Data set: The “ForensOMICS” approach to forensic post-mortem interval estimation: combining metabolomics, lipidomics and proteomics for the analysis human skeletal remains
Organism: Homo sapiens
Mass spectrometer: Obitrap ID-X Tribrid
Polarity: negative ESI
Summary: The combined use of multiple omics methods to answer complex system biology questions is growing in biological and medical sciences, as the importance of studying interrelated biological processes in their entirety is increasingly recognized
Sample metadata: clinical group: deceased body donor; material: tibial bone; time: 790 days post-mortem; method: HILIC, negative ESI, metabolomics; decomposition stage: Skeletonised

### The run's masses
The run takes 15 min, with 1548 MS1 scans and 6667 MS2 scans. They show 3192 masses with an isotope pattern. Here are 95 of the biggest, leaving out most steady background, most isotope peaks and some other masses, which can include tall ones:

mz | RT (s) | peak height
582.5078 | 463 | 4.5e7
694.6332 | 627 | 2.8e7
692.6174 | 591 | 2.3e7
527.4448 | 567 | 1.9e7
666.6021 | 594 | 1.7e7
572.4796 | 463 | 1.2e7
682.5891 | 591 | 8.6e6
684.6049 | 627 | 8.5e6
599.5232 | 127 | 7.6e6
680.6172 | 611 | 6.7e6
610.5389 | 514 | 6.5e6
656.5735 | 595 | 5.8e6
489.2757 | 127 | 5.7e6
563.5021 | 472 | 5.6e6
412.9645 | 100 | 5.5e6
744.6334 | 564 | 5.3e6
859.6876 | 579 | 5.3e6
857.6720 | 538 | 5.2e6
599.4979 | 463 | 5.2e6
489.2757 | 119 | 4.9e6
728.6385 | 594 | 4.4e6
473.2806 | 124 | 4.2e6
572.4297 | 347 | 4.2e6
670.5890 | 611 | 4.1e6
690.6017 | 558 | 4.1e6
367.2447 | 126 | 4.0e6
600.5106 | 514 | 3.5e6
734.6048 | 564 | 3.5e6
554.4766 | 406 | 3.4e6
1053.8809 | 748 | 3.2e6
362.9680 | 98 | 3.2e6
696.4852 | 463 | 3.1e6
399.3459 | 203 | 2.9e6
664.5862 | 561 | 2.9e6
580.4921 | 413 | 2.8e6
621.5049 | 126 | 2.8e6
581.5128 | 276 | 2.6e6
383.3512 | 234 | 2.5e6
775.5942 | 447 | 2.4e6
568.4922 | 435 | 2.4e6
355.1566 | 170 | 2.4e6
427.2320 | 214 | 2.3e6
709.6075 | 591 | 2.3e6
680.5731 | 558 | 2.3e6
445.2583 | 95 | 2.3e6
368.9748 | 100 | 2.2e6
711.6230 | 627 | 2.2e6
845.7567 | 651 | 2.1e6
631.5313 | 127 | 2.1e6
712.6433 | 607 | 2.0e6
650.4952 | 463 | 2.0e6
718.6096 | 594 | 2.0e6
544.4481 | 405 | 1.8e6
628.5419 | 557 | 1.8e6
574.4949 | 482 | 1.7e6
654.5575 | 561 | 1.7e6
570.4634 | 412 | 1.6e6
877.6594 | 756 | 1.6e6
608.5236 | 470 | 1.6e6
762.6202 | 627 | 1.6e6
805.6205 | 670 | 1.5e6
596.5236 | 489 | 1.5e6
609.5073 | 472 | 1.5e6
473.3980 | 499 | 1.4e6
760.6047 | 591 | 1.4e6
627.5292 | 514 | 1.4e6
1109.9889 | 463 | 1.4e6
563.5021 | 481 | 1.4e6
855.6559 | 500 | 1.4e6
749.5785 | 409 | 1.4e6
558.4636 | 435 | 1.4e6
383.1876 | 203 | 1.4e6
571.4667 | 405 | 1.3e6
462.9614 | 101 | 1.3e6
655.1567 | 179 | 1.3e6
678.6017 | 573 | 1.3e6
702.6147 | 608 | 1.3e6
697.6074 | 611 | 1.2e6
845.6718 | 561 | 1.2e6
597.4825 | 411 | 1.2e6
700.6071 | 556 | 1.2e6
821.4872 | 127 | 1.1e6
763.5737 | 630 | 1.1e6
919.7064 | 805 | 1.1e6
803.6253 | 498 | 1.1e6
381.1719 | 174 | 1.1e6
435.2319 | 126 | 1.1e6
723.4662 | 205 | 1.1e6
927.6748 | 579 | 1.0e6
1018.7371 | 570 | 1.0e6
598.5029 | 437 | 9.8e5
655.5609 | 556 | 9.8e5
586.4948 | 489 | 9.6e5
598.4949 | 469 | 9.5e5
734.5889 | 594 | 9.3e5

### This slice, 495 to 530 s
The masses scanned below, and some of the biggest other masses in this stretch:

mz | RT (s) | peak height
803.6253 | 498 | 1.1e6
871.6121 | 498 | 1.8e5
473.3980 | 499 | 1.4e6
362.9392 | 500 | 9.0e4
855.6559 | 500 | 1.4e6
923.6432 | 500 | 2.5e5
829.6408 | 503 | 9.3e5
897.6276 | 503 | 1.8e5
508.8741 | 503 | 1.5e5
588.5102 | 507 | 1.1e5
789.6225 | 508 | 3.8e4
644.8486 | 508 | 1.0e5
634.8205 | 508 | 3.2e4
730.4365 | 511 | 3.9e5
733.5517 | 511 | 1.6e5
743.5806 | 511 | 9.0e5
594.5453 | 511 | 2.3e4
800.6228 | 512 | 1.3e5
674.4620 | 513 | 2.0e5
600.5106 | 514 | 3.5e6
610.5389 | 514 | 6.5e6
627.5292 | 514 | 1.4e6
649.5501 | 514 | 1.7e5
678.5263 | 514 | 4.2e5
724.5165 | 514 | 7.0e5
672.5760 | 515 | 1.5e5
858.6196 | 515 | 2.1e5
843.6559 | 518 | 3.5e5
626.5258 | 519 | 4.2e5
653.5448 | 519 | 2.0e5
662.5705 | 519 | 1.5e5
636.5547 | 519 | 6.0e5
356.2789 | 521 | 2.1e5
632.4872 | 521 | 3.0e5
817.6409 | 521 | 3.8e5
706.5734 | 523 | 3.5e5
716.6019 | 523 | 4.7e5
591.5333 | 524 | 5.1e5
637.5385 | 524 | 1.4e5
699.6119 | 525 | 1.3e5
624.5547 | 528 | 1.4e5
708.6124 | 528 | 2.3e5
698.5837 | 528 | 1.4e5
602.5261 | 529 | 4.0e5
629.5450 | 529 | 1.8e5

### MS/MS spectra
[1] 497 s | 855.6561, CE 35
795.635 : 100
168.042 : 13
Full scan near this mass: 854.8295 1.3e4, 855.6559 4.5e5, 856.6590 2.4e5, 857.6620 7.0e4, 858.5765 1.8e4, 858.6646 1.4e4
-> [M+HCOO]- of SM 42:3;O2, C47H91N2O6P (rule-based lipid annotation).
Peak assignments:
795.635 = C46H88N2O6P- loss of C2H4O2
168.042 = C4H11NO4P-

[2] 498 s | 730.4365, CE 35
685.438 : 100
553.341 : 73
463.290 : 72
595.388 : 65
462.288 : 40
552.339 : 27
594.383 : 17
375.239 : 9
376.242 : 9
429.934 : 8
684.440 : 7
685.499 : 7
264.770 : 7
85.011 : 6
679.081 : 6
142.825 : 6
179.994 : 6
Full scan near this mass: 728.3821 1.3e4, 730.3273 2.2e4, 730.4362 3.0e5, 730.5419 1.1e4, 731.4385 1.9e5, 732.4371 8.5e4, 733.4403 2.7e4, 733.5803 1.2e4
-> Formula candidates: C37H64NO13-, score 0.22.

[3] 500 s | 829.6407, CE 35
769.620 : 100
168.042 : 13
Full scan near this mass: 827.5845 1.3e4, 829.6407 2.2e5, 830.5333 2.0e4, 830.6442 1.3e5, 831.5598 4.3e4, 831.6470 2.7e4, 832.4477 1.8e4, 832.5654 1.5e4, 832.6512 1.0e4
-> Fragments are those of a sphingomyelin. Mass fits SM 40:2;O2, C45H89N2O6P, as [M+HCOO]-. Sum composition; the individual chains are not resolved.
Peak assignments:
769.620 = C44H86N2O6P- loss of C2H4O2
168.042 = C4H11NO4P-

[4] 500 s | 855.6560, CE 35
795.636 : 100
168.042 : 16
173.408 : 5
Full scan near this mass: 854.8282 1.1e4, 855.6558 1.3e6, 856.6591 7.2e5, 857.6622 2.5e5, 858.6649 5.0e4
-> Lipid SM 42:3;O2 (C47H91N2O6P, [M+HCOO]-); chains and positions are not fixed. Estimated probability 0.98.
Peak assignments:
795.636 = C46H88N2O6P- loss of C2H4O2
168.042 = C4H11NO4P-

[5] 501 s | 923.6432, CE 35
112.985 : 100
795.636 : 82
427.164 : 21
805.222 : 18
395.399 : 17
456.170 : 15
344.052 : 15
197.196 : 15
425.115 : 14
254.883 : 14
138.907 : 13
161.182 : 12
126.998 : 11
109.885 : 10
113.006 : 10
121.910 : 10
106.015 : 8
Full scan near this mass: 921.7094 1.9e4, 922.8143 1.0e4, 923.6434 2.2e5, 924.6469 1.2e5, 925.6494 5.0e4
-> Elutes with scan 1, and together they fit one molecule, C47H91N2O6P, as [M+HCOO]- there and [M+HCOO+HCOONa]- here. So this ion is probably C49H93N2NaO10P-.
Peak assignments:
395.399 = C25H51N2O-
112.985 = C2H2NaO4-
106.015 = C2H4NO4-

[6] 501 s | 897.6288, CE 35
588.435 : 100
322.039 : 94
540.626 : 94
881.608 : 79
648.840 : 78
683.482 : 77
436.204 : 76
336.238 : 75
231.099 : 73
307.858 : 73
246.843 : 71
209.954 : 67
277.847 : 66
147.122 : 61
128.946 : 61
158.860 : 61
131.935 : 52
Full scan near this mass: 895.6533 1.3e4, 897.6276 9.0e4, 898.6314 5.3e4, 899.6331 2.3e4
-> Comes out with scan 3, and the two masses fit one molecule, C45H89N2O6P, as [M+HCOO]- there and [M+HCOO+HCOONa]- here. So this ion is probably C47H91N2NaO10P-.

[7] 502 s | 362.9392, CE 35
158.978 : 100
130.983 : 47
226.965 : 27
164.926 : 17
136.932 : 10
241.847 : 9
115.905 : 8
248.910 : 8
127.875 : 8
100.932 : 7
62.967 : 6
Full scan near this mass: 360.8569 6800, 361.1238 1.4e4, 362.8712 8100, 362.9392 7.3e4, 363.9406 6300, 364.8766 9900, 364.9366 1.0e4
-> Likely inorganic or metal-containing ion. Estimated probability 0.80.

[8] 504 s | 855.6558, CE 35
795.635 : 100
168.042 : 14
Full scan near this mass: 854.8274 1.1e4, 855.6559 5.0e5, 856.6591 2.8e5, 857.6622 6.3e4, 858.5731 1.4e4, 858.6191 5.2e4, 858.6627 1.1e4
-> Best ion formula, uncertain: C48H92N2O8P-. This scan alone may not settle the call. Estimated probability 0.83.
Peak assignments:
795.635 = C46H88N2O6P- loss of C2H4O2
168.042 = C4H11NO4P-

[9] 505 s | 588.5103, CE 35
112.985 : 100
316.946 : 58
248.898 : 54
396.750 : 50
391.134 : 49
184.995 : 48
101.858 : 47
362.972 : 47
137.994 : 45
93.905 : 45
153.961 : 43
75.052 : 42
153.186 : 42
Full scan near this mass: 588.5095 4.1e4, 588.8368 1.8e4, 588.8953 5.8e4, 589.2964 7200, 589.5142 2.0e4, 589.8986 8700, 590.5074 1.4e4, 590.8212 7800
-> Likely inorganic or metal-containing ion. Estimated probability 0.65. The spectrum may be mixed.

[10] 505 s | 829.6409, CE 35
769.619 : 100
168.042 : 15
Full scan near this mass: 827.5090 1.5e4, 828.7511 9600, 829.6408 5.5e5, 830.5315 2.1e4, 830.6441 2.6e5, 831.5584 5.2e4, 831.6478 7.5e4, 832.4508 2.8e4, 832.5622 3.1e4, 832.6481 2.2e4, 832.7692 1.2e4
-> Lipid SM 40:2;O2 (C45H89N2O6P, [M+HCOO]-); chains and positions are not fixed. Estimated probability 0.91.
Peak assignments:
769.619 = C44H86N2O6P- loss of C2H4O2
168.042 = C4H11NO4P-

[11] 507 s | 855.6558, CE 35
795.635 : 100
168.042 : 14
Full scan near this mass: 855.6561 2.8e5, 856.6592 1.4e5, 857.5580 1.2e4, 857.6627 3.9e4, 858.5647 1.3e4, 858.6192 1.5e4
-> SM 42:3;O2, C47H91N2O6P, [M+HCOO]-; sphingomyelin by its class-specific fragments. Sum composition; the individual chains are not resolved.
Peak assignments:
795.635 = C46H88N2O6P- loss of C2H4O2
168.042 = C4H11NO4P-

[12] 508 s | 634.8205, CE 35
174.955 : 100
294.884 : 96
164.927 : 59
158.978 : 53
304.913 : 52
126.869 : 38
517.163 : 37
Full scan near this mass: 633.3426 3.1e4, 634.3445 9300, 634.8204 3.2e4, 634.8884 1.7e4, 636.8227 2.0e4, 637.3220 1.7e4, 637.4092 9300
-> Likely inorganic or metal-containing ion. Estimated probability 0.80.

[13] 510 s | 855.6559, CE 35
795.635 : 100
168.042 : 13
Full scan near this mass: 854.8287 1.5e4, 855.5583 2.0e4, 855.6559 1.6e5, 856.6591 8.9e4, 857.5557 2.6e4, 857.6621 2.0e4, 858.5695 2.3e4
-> Lipid: SM 42:3;O2 (C47H91N2O6P, [M+HCOO]-). Only the total of carbons and double bonds is known.
Peak assignments:
795.635 = C46H88N2O6P- loss of C2H4O2
168.042 = C4H11NO4P-

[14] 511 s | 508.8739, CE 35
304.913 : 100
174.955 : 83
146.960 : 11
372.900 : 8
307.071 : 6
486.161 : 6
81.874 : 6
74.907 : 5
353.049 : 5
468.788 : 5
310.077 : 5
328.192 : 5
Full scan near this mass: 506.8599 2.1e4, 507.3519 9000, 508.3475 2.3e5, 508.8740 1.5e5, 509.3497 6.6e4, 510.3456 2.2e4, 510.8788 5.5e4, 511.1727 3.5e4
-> Likely inorganic or metal-containing ion. Estimated probability 0.80. The spectrum may be mixed.

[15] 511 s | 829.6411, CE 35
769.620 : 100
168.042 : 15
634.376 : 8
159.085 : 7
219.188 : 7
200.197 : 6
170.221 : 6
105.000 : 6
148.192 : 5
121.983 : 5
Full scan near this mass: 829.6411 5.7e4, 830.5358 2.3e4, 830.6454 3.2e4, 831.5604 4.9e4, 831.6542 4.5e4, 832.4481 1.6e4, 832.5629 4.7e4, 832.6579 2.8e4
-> [M+HCOO]- of SM 40:2;O2, C45H89N2O6P (rule-based lipid annotation). Sum composition; the individual chains are not resolved.
Peak assignments:
769.620 = C44H86N2O6P- loss of C2H4O2
168.042 = C4H11NO4P-

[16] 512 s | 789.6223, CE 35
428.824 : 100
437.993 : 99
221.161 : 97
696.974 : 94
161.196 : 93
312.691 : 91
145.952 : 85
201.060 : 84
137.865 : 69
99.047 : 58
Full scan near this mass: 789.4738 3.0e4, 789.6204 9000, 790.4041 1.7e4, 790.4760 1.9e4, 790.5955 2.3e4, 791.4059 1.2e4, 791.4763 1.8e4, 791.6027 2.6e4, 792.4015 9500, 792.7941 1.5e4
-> The ion is C48H85O8-. This scan alone may not settle the call. Much of the strong signal is not assigned to this ion. The spectrum may be mixed.

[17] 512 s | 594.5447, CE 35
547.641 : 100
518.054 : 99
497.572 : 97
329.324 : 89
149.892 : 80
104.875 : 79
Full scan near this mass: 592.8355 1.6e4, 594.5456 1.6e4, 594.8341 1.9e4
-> Likely inorganic or metal-containing ion. Estimated probability 0.65. The spectrum may be mixed.

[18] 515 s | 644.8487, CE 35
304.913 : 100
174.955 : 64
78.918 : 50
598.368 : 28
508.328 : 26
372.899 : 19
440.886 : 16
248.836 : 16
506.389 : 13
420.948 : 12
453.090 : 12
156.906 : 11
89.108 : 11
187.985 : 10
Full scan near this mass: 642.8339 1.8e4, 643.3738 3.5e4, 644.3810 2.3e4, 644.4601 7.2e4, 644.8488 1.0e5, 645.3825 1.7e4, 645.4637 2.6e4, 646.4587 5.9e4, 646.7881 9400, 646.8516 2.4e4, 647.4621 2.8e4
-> Likely inorganic or metal-containing ion. Estimated probability 0.80. The spectrum may be mixed.

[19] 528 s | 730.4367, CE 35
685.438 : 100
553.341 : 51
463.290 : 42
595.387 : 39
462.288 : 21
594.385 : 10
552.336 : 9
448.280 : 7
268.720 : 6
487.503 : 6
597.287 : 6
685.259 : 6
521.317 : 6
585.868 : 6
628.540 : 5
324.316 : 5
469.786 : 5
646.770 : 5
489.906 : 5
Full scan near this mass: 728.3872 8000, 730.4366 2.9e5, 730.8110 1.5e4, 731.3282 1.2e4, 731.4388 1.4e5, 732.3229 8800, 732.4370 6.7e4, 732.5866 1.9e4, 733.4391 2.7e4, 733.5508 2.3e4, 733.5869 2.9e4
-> Formula candidates: C37H64NO13-, score 0.47.

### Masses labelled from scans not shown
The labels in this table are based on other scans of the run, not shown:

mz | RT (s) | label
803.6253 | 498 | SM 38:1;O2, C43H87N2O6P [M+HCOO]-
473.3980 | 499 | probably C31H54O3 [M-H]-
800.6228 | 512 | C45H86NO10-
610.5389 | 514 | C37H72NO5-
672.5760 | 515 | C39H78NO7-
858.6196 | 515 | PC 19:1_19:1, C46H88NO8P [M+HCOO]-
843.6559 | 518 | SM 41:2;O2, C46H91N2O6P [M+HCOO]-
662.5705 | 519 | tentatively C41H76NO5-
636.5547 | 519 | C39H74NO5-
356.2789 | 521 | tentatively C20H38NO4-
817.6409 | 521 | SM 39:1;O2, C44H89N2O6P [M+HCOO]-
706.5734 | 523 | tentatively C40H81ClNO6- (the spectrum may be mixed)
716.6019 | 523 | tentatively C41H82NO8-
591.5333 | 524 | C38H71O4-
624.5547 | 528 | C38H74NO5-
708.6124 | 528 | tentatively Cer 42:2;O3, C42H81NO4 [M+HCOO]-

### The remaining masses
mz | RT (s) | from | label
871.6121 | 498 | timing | probably [M+HCOO+HCOONa]- of the molecule that gives 803.6253 (SM 38:1;O2)
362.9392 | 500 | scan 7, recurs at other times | probably an inorganic or metal-containing ion (perhaps background, or a peak's tail)
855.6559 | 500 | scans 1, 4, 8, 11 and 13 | SM 42:3;O2, C47H91N2O6P [M+HCOO]-
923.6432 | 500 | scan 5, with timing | probably [M+HCOO+HCOONa]- of the molecule that gives 855.6559 (SM 42:3;O2)
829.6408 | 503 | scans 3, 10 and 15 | SM 40:2;O2, C45H89N2O6P [M+HCOO]-
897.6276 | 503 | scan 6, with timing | probably [M+HCOO+HCOONa]- of the molecule that gives 829.6408 (SM 40:2;O2)
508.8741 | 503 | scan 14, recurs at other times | probably an inorganic or metal-containing ion (perhaps background, or a peak's tail)
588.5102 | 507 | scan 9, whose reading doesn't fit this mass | unknown
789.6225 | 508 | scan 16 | probably C48H85O8- (the spectrum may be mixed)
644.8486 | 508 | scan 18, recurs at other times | probably an inorganic or metal-containing ion (perhaps background, or a peak's tail)
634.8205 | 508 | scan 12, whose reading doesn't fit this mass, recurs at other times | unknown (perhaps background, or a peak's tail)
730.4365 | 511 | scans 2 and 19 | unknown
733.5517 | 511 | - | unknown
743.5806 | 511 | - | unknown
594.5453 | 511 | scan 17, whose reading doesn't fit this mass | unknown
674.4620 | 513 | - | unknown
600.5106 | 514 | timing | probably [M+Cl]- of the molecule that gives 610.5389 (C36H71NO3)
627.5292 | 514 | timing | probably [M+NO3]- of the molecule that gives 610.5389 (C36H71NO3)
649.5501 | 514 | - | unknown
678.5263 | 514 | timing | probably [M+HCOO+HCOONa]- of the molecule that gives 610.5389 (C36H71NO3)
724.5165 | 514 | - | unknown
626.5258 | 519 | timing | probably [M+Cl]- of the molecule that gives 636.5547 (C38H73NO3)
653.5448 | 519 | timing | probably [M+NO3]- of the molecule that gives 636.5547 (C38H73NO3)
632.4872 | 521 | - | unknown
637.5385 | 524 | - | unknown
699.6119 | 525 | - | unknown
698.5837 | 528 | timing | probably [M+Cl]- of the molecule that gives 708.6124 (tentatively Cer 42:2;O3)
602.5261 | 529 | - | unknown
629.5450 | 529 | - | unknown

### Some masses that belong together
- At 498 s, 2 masses probably come from one molecule, SM 38:1;O2 (C43H87N2O6P): 803.6253 [M+HCOO]- and 871.6121 [M+HCOO+HCOONa]-.
- At 500 s, 2 masses probably come from one molecule, SM 42:3;O2 (C47H91N2O6P): 855.6559 [M+HCOO]- and 923.6432 [M+HCOO+HCOONa]-.
- At 503 s, 2 masses probably come from one molecule, SM 40:2;O2 (C45H89N2O6P): 829.6408 [M+HCOO]- and 897.6276 [M+HCOO+HCOONa]-.
- At 514 s, 4 masses probably come from one molecule, C36H71NO3: 610.5389 [M+HCOO]-, 600.5106 [M+Cl]-, 627.5292 [M+NO3]- and 678.5263 [M+HCOO+HCOONa]-.
- At 519 s, 3 masses probably come from one molecule, C38H73NO3: 636.5547 [M+HCOO]-, 626.5258 [M+Cl]- and 653.5448 [M+NO3]-.
- At 528 s, 2 masses probably come from one molecule, tentatively Cer 42:2;O3 (C42H81NO4): 708.6124 [M+HCOO]- and 698.5837 [M+Cl]-.